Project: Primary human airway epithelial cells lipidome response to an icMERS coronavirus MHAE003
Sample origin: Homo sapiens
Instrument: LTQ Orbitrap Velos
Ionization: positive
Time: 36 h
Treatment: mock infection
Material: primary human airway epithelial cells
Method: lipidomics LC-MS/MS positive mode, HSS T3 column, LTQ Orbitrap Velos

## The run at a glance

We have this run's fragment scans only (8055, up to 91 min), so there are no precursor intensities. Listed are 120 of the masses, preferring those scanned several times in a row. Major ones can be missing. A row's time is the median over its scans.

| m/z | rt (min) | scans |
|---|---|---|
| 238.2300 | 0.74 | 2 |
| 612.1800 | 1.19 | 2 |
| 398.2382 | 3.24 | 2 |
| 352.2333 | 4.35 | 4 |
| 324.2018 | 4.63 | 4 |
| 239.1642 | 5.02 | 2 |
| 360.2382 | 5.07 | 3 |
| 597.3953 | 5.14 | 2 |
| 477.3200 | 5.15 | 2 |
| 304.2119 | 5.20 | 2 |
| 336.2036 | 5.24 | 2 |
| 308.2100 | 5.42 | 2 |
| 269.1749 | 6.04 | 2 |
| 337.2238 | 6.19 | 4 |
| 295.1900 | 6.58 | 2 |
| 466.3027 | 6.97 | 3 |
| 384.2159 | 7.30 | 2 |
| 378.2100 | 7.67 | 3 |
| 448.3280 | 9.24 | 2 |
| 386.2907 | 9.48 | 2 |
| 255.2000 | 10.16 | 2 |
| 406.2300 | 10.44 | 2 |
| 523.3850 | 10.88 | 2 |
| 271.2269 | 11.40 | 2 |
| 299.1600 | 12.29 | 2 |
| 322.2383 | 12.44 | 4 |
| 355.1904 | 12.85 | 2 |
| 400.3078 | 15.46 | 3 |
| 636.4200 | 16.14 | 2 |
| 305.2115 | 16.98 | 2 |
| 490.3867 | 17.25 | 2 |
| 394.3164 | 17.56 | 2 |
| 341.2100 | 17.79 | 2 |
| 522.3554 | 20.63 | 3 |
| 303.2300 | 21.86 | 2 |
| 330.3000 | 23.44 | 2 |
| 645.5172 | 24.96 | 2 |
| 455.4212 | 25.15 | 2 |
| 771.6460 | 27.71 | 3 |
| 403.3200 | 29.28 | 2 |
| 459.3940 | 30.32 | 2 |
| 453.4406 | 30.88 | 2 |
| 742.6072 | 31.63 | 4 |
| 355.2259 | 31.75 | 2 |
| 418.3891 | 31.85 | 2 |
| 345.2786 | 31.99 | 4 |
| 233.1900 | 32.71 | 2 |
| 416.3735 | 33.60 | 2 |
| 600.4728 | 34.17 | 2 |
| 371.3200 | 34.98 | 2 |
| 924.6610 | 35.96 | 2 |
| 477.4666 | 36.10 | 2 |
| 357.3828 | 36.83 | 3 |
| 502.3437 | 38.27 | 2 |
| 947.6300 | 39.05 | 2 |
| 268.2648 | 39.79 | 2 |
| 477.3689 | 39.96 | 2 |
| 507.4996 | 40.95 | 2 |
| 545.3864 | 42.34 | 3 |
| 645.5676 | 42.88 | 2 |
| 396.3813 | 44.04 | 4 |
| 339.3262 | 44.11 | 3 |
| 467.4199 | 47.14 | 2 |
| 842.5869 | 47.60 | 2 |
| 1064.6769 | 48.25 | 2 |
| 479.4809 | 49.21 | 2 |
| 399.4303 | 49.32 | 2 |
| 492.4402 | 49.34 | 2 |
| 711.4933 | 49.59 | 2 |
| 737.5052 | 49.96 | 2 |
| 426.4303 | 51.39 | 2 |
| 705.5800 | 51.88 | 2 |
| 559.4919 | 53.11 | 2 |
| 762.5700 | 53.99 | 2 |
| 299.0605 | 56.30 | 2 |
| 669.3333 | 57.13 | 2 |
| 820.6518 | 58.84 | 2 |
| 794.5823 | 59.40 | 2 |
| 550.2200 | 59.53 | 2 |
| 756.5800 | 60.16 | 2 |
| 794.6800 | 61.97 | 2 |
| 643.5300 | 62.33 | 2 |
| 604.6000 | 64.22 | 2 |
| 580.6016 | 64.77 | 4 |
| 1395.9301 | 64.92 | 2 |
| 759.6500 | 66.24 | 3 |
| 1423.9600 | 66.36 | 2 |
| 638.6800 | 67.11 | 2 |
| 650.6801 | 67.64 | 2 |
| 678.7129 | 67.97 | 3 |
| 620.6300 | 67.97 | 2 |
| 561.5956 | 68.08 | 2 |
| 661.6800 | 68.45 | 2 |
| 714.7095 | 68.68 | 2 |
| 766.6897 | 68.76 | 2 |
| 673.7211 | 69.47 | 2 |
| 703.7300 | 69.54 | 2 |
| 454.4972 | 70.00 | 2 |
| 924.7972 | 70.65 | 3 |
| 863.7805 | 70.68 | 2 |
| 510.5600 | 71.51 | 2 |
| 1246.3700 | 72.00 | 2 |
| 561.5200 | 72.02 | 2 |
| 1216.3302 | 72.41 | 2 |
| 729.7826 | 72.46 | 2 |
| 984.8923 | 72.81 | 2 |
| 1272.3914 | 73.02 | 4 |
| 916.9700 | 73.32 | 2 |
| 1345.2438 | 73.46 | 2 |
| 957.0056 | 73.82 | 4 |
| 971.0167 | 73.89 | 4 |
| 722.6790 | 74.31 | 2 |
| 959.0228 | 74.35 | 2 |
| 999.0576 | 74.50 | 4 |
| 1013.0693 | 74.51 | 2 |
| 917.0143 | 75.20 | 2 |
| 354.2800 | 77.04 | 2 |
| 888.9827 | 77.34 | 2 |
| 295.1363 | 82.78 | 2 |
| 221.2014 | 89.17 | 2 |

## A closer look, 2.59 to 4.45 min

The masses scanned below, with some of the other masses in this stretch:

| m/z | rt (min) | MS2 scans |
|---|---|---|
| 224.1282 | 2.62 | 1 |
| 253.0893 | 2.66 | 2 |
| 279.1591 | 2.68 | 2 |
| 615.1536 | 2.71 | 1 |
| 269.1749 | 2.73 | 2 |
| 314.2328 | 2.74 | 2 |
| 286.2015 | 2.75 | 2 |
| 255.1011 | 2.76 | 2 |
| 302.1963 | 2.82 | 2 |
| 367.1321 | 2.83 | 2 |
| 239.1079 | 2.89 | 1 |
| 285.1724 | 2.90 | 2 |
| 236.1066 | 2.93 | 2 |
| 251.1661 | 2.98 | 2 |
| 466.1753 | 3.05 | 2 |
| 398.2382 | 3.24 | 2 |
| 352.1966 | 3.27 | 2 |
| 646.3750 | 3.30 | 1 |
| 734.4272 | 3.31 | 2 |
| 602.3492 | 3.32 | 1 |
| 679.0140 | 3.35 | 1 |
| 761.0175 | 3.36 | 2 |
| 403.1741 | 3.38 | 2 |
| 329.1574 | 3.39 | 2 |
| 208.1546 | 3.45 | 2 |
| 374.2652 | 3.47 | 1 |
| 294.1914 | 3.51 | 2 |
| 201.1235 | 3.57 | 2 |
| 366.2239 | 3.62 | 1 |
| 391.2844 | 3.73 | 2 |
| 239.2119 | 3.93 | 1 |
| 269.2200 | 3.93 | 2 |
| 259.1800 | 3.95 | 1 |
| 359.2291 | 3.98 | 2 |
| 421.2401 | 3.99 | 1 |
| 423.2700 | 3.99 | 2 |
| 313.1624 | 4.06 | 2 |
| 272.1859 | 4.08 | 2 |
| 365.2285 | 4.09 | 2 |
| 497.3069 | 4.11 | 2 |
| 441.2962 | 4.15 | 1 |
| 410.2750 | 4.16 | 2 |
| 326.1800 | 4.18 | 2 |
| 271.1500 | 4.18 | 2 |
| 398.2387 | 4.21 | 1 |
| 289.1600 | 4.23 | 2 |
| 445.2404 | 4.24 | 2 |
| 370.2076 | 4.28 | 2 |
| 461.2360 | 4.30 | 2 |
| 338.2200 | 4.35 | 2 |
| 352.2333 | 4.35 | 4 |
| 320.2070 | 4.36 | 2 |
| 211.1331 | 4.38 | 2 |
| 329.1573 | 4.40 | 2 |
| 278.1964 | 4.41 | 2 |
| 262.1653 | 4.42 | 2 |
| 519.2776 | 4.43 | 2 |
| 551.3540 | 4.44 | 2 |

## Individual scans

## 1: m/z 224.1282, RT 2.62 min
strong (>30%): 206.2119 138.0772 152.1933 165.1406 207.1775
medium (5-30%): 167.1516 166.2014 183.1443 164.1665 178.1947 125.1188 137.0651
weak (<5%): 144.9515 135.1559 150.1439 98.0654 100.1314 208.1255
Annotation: The ion is C12H18NO3+. A better scan would help confirm this. Some main peaks are unassigned, so the spectrum may be mixed.

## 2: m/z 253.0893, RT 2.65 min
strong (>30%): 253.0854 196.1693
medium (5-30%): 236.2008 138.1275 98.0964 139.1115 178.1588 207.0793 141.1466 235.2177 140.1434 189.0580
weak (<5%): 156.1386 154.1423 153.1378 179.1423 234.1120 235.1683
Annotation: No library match. Formula: undetermined.

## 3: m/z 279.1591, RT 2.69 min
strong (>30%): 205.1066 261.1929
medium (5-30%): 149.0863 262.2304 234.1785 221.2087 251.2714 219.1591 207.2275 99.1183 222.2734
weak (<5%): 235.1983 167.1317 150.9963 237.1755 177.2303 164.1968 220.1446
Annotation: The ion is C16H23O4+. A better scan would help confirm this. Some main peaks are unassigned, so the spectrum may be mixed.

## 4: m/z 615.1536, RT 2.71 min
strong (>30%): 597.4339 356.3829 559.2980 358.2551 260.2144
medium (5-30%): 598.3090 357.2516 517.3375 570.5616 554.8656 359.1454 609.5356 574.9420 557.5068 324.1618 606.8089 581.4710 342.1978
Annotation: Best ion formula, uncertain: C20H32N4O16P+. A better scan would help confirm this. Some main peaks are unassigned, so the spectrum may be mixed.

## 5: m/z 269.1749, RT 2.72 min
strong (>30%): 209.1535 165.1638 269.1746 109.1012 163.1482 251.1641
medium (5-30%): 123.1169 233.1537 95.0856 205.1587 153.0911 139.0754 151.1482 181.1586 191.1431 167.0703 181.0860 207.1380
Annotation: The ion is C15H25O4+. Confidence 0.99.
Fragment ions:
- 269.1746: C15H25O4+ precursor
- 251.1641: C15H23O3+ (H2O lost)
- 233.1537: C15H21O2+ (2 H2O lost)
- 209.1535: C13H21O2+ (C2H4O2 lost)
- 207.1380: C13H19O2+ (C2H6O2 lost)
- 205.1587: C14H21O+ (CH2O2 + H2O lost)
- 191.1431: C13H19O+ (C2H6O3 lost)
- 181.1586: C12H21O+ (C3H4O3 lost)
- 181.0860: C10H13O3+ (C5H12O lost)
- 167.0703: C9H11O3+
- 165.1638: C12H21+
- 163.1482: C12H19+
- 153.0911: C9H13O2+
- 151.1482: C11H19+
- 139.0754: C8H11O2+
- 123.1169: C9H15+
- 109.1012: C8H13+
- 95.0856: C7H11+

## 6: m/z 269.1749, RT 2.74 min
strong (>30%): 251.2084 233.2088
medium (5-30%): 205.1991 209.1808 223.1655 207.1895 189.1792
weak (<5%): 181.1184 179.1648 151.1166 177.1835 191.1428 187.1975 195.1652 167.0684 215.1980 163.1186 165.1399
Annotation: The ion is C15H25O4+. A better scan would help confirm this. Some main peaks are unassigned, so the spectrum may be mixed.

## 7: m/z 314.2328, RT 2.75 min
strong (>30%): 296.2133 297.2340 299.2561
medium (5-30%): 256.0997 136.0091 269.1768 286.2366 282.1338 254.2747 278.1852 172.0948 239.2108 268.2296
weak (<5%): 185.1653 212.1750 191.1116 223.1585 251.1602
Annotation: Best ion formula, uncertain: C17H32NO4+. A better scan would help confirm this. Some main peaks are unassigned, so the spectrum may be mixed.

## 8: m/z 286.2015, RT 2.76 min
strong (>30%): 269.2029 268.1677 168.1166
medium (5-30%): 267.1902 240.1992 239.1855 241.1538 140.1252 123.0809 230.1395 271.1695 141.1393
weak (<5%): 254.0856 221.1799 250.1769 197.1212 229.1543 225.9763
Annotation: Best ion formula, uncertain: C15H28NO4+. Some main peaks are unassigned, so the spectrum may be mixed.

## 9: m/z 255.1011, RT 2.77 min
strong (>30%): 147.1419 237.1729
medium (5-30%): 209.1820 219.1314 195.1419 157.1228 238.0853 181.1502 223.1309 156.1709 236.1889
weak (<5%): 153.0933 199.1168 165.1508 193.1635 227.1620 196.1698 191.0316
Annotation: Best ion formula, uncertain: C8H19N2O5S+. A better scan would help confirm this. Some main peaks are unassigned, so the spectrum may be mixed.

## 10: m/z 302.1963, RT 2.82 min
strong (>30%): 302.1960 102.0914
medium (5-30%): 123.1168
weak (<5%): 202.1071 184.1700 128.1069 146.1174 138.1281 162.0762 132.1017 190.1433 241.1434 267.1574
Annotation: C15H28NO5+; most likely C15H27NO5 as [M+H]+. No structure assigned. Confidence 0.96.
Candidates for C15H27NO5 [M+H]+, with the chance of each:
- 0.58 CC1(C)CC(OC(=O)CCC(=O)O)CC(C)(C)N1CCO
- 0.05 CC1(C)CC(O)CC(C)(C)N1CCOC(=O)CCC(=O)O
- 0.04 CCON1C(C)(C)CC(OC(=O)CCC(=O)O)CC1(C)C
- 0.03 CC(O)N1C(C)(C)CC(OC(=O)CCC(=O)O)CC1(C)C
- 0.30 something else
Fragment ions:
- 302.1960: C15H28NO5+ precursor
- 202.1071: C9H16NO4+
- 123.1168: C9H15+
- 102.0914: C5H12NO+

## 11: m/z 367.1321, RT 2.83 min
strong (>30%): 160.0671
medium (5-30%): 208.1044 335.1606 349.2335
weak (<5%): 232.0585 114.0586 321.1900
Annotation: [M+H]+ of C17H22N2O5S; best candidate, uncertain: COC(=O)C(NC(=O)Cc1ccccc1)C1NC(C(=O)O)C(C)(C)S1. A better scan would help confirm this. Confidence 0.67.
Candidates for C17H22N2O5S [M+H]+, with the chance of each:
- 0.67 COC(=O)C(NC(=O)Cc1ccccc1)C1NC(C(=O)O)C(C)(C)S1
- 0.33 something else
Fragment ions:
- 335.1606: C17H23N2O5+ (S lost)

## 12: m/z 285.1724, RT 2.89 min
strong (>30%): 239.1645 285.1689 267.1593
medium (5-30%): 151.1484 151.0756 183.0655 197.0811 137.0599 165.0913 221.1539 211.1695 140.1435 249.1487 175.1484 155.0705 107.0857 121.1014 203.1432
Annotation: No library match. Formula: undetermined. Low-mass fragments fit 151.1484 C11H19+, 140.1435 C9H18N+, 121.1014 C9H13+, 107.0857 C8H11+.

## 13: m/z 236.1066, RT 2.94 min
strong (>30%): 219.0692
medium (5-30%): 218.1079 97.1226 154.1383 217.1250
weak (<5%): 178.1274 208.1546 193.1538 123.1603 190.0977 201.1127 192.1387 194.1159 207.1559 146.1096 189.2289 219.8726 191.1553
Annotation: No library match. Formula candidates: C16H14NO+, score 0.31.

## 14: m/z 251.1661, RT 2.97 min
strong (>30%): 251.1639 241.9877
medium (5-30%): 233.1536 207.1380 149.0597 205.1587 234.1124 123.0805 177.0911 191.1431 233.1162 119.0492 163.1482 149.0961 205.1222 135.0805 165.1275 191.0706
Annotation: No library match. Formula: undetermined. Low-mass fragments fit 163.1482 C12H19+.

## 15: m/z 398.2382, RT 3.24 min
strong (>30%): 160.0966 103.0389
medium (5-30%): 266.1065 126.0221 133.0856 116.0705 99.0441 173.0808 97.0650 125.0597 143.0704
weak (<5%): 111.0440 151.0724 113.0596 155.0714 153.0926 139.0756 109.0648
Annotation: Best ion formula, uncertain: C17H36NO9+. This ion alone may not settle the call. Confidence 0.61.
Fragment ions:
- 173.0808: C8H13O4+
- 160.0966: C7H14NO3+
- 143.0704: C7H11O3+
- 133.0856: C6H13O3+
- 125.0597: C7H9O2+
- 113.0596: C6H9O2+
- 111.0440: C6H7O2+
- 103.0389: C4H7O3+
- 99.0441: C5H7O2+
- 97.0650: C6H9O+

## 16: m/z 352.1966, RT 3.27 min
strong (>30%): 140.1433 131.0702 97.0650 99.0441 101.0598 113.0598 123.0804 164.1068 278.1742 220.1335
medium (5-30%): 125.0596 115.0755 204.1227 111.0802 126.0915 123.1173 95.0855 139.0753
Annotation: Best ion formula, uncertain: C15H30NO8+. The call may need more than this one scan. Confidence 0.54.
Fragment ions:
- 220.1335: C13H18NO2+
- 204.1227: C9H18NO4+
- 164.1068: C10H14NO+
- 140.1433: C9H18N+
- 139.0753: C8H11O2+
- 131.0702: C6H11O3+
- 126.0915: C7H12NO+
- 125.0596: C7H9O2+
- 123.1173: C9H15+
- 123.0804: C8H11O+
- 115.0755: C6H11O2+
- 113.0598: C6H9O2+
- 111.0802: C7H11O+
- 101.0598: C5H9O2+
- 99.0441: C5H7O2+
- 97.0650: C6H9O+
- 95.0855: C7H11+

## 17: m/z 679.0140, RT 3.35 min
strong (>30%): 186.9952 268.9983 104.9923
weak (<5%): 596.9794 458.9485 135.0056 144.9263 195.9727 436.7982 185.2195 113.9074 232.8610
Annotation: Likely salt cluster ion: C16H24O16Na9+. Confidence 0.62.

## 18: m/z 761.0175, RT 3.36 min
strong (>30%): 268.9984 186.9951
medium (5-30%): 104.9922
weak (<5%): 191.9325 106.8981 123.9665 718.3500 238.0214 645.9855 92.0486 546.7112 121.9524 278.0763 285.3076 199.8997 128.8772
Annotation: Likely salt cluster ion: C18H27O18Na10+. Confidence 0.85.

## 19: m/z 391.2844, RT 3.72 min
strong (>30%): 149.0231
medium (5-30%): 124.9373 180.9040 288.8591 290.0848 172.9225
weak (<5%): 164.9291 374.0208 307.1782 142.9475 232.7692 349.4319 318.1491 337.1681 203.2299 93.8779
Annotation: The ion is C24H39O4+. Confidence 0.92. Class: Benzene and substituted derivatives.
Candidates for C24H38O4 [M+H]+, with the chance of each:
- 0.04 Dioctyl Phthalate, CCCCCCCCOC(=O)c1ccccc1C(=O)OCCCCCCCC
- 0.04 Di-n-2-propylpentylphthalate, CCCC(CCC)COC(=O)c1ccccc1C(=O)OCC(CCC)CCC
- 0.04 Diisooctyl phthalate, CC(C)CCCCCOC(=O)c1ccccc1C(=O)OCCCCCC(C)C
- 0.88 something else
Fragment ions:
- 149.0231: C8H5O3+

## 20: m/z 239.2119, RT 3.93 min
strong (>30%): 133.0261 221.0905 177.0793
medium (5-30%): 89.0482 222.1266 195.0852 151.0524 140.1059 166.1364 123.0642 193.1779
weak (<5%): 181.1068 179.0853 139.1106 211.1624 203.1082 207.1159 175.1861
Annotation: Best ion formula, uncertain: C14H27N2O+. This ion alone may not settle the call. Some main peaks are unassigned, so the spectrum may be mixed.

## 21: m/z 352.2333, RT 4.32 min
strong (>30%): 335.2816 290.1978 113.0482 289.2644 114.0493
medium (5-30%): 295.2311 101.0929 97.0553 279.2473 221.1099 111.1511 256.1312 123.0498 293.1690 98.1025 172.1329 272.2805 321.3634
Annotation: The ion is C16H34NO7+. A better scan would help confirm this. Some main peaks are unassigned, so the spectrum may be mixed.

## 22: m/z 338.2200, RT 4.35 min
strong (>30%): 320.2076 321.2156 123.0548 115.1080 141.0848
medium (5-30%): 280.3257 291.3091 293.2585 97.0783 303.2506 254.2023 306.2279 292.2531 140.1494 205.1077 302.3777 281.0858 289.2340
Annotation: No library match. Formula: undetermined.

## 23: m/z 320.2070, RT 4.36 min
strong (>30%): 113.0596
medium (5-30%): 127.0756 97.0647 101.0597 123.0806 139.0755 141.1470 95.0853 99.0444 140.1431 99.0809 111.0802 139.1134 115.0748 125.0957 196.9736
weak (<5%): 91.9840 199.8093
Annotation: C15H30NO6+; most likely C15H26O6 as [M+NH4]+. No structure assigned. Confidence 0.93.
Candidates for C15H26O6 [M+NH4]+, with the chance of each:
- 0.10 CC1(C)OCC(C2OC(C)(C)OC2C2COC(C)(C)O2)O1
- 0.90 something else
Fragment ions:
- 139.0755: C8H11O2+
- 127.0756: C7H11O2+
- 125.0957: C8H13O+
- 123.0806: C8H11O+
- 115.0748: C6H11O2+
- 113.0596: C6H9O2+
- 111.0802: C7H11O+
- 101.0597: C5H9O2+
- 99.0809: C6H11O+
- 99.0444: C5H7O2+
- 97.0647: C6H9O+
- 95.0853: C7H11+

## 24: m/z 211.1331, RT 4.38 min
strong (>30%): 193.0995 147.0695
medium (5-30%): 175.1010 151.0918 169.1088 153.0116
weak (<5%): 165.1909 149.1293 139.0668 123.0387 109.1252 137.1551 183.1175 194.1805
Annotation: The ion is C12H19O3+. A better scan would help confirm this. Some main peaks are unassigned, so the spectrum may be mixed.

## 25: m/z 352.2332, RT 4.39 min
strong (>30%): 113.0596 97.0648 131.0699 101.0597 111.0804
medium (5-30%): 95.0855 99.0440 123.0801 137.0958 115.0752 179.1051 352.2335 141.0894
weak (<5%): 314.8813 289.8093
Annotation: C16H34NO7+; most likely C16H30O7 as [M+NH4]+. No structure assigned. Confidence 0.87.
Fragment ions:
- 352.2335: C16H34NO7+ precursor
- 137.0958: C9H13O+
- 131.0699: C6H11O3+
- 123.0801: C8H11O+
- 115.0752: C6H11O2+
- 113.0596: C6H9O2+
- 111.0804: C7H11O+
- 101.0597: C5H9O2+
- 99.0440: C5H7O2+
- 97.0648: C6H9O+
- 95.0855: C7H11+

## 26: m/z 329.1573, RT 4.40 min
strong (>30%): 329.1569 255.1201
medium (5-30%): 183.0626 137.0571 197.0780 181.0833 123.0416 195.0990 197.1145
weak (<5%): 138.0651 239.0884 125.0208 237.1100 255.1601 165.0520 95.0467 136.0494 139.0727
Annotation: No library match. Formula candidates: C14H26NaO7+, score 0.09. Mass differences fit C5H8O4 to 197.1145.

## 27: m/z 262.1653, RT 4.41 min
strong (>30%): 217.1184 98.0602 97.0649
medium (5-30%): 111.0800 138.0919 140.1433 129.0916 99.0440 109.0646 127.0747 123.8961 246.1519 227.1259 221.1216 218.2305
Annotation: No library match. Formula: undetermined. Low-mass fragments fit 140.1433 C9H18N+, 129.0916 C7H13O2+.

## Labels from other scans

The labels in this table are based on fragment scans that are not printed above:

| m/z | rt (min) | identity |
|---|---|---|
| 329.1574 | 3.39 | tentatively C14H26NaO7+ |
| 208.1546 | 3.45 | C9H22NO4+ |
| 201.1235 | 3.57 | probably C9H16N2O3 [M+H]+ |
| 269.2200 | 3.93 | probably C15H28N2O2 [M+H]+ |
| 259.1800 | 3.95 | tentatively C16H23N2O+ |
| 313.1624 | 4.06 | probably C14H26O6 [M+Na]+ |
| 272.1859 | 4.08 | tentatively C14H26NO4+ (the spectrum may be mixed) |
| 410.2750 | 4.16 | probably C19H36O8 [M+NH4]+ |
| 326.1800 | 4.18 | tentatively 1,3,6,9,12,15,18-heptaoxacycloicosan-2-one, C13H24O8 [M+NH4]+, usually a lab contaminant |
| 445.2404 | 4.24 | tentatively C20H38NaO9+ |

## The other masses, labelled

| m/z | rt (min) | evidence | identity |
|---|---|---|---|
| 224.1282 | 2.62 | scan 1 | probably C12H18NO3+ (the spectrum may be mixed) |
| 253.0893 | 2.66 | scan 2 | unassigned |
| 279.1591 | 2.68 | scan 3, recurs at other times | probably C16H23O4+ (the spectrum may be mixed) (perhaps background, or a peak's tail) |
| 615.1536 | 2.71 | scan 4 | tentatively C20H32N4O16P+ (the spectrum may be mixed) |
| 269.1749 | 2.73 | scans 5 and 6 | C15H25O4+ |
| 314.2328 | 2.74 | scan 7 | tentatively C17H32NO4+ (the spectrum may be mixed) |
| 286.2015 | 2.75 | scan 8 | tentatively C15H28NO4+ (the spectrum may be mixed) |
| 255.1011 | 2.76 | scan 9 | tentatively C8H19N2O5S+ (the spectrum may be mixed) |
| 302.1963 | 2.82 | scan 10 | probably C15H27NO5 [M+H]+ |
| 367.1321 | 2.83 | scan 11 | tentatively COC(=O)C(NC(=O)Cc1ccccc1)C1NC(C(=O)O)C(C)(C)S1, C17H22N2O5S [M+H]+ |
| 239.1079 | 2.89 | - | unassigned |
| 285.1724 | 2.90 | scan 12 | unassigned |
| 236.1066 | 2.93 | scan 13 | unassigned |
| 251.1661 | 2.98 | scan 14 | unassigned |
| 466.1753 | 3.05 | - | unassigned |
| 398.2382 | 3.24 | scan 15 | tentatively C17H36NO9+ |
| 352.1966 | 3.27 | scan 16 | tentatively C15H30NO8+ |
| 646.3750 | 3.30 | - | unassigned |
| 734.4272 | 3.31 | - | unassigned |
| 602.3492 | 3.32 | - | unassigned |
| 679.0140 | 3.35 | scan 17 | probably a salt cluster ion |
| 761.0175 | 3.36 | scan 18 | probably a salt cluster ion |
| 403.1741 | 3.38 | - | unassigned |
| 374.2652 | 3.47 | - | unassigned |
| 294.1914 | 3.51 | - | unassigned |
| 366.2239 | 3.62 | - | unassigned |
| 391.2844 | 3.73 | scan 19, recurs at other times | C24H39O4+ (perhaps background, or a peak's tail) |
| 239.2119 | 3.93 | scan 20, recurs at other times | tentatively C14H27N2O+ (the spectrum may be mixed) (perhaps background, or a peak's tail) |
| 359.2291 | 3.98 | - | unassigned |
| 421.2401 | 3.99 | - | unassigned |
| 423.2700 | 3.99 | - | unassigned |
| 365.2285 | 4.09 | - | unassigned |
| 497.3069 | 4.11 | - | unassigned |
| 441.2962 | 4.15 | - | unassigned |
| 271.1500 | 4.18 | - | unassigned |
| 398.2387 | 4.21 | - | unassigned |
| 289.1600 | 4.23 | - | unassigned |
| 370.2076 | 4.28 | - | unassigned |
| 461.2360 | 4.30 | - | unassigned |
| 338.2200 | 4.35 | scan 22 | unassigned |
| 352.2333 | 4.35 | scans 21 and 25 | probably C16H30O7 [M+NH4]+ |
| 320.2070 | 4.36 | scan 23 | probably C15H26O6 [M+NH4]+ |
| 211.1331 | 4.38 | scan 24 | probably C12H19O3+ (the spectrum may be mixed) |
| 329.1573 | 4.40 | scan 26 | unassigned |
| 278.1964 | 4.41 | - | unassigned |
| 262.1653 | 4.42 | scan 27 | unassigned |
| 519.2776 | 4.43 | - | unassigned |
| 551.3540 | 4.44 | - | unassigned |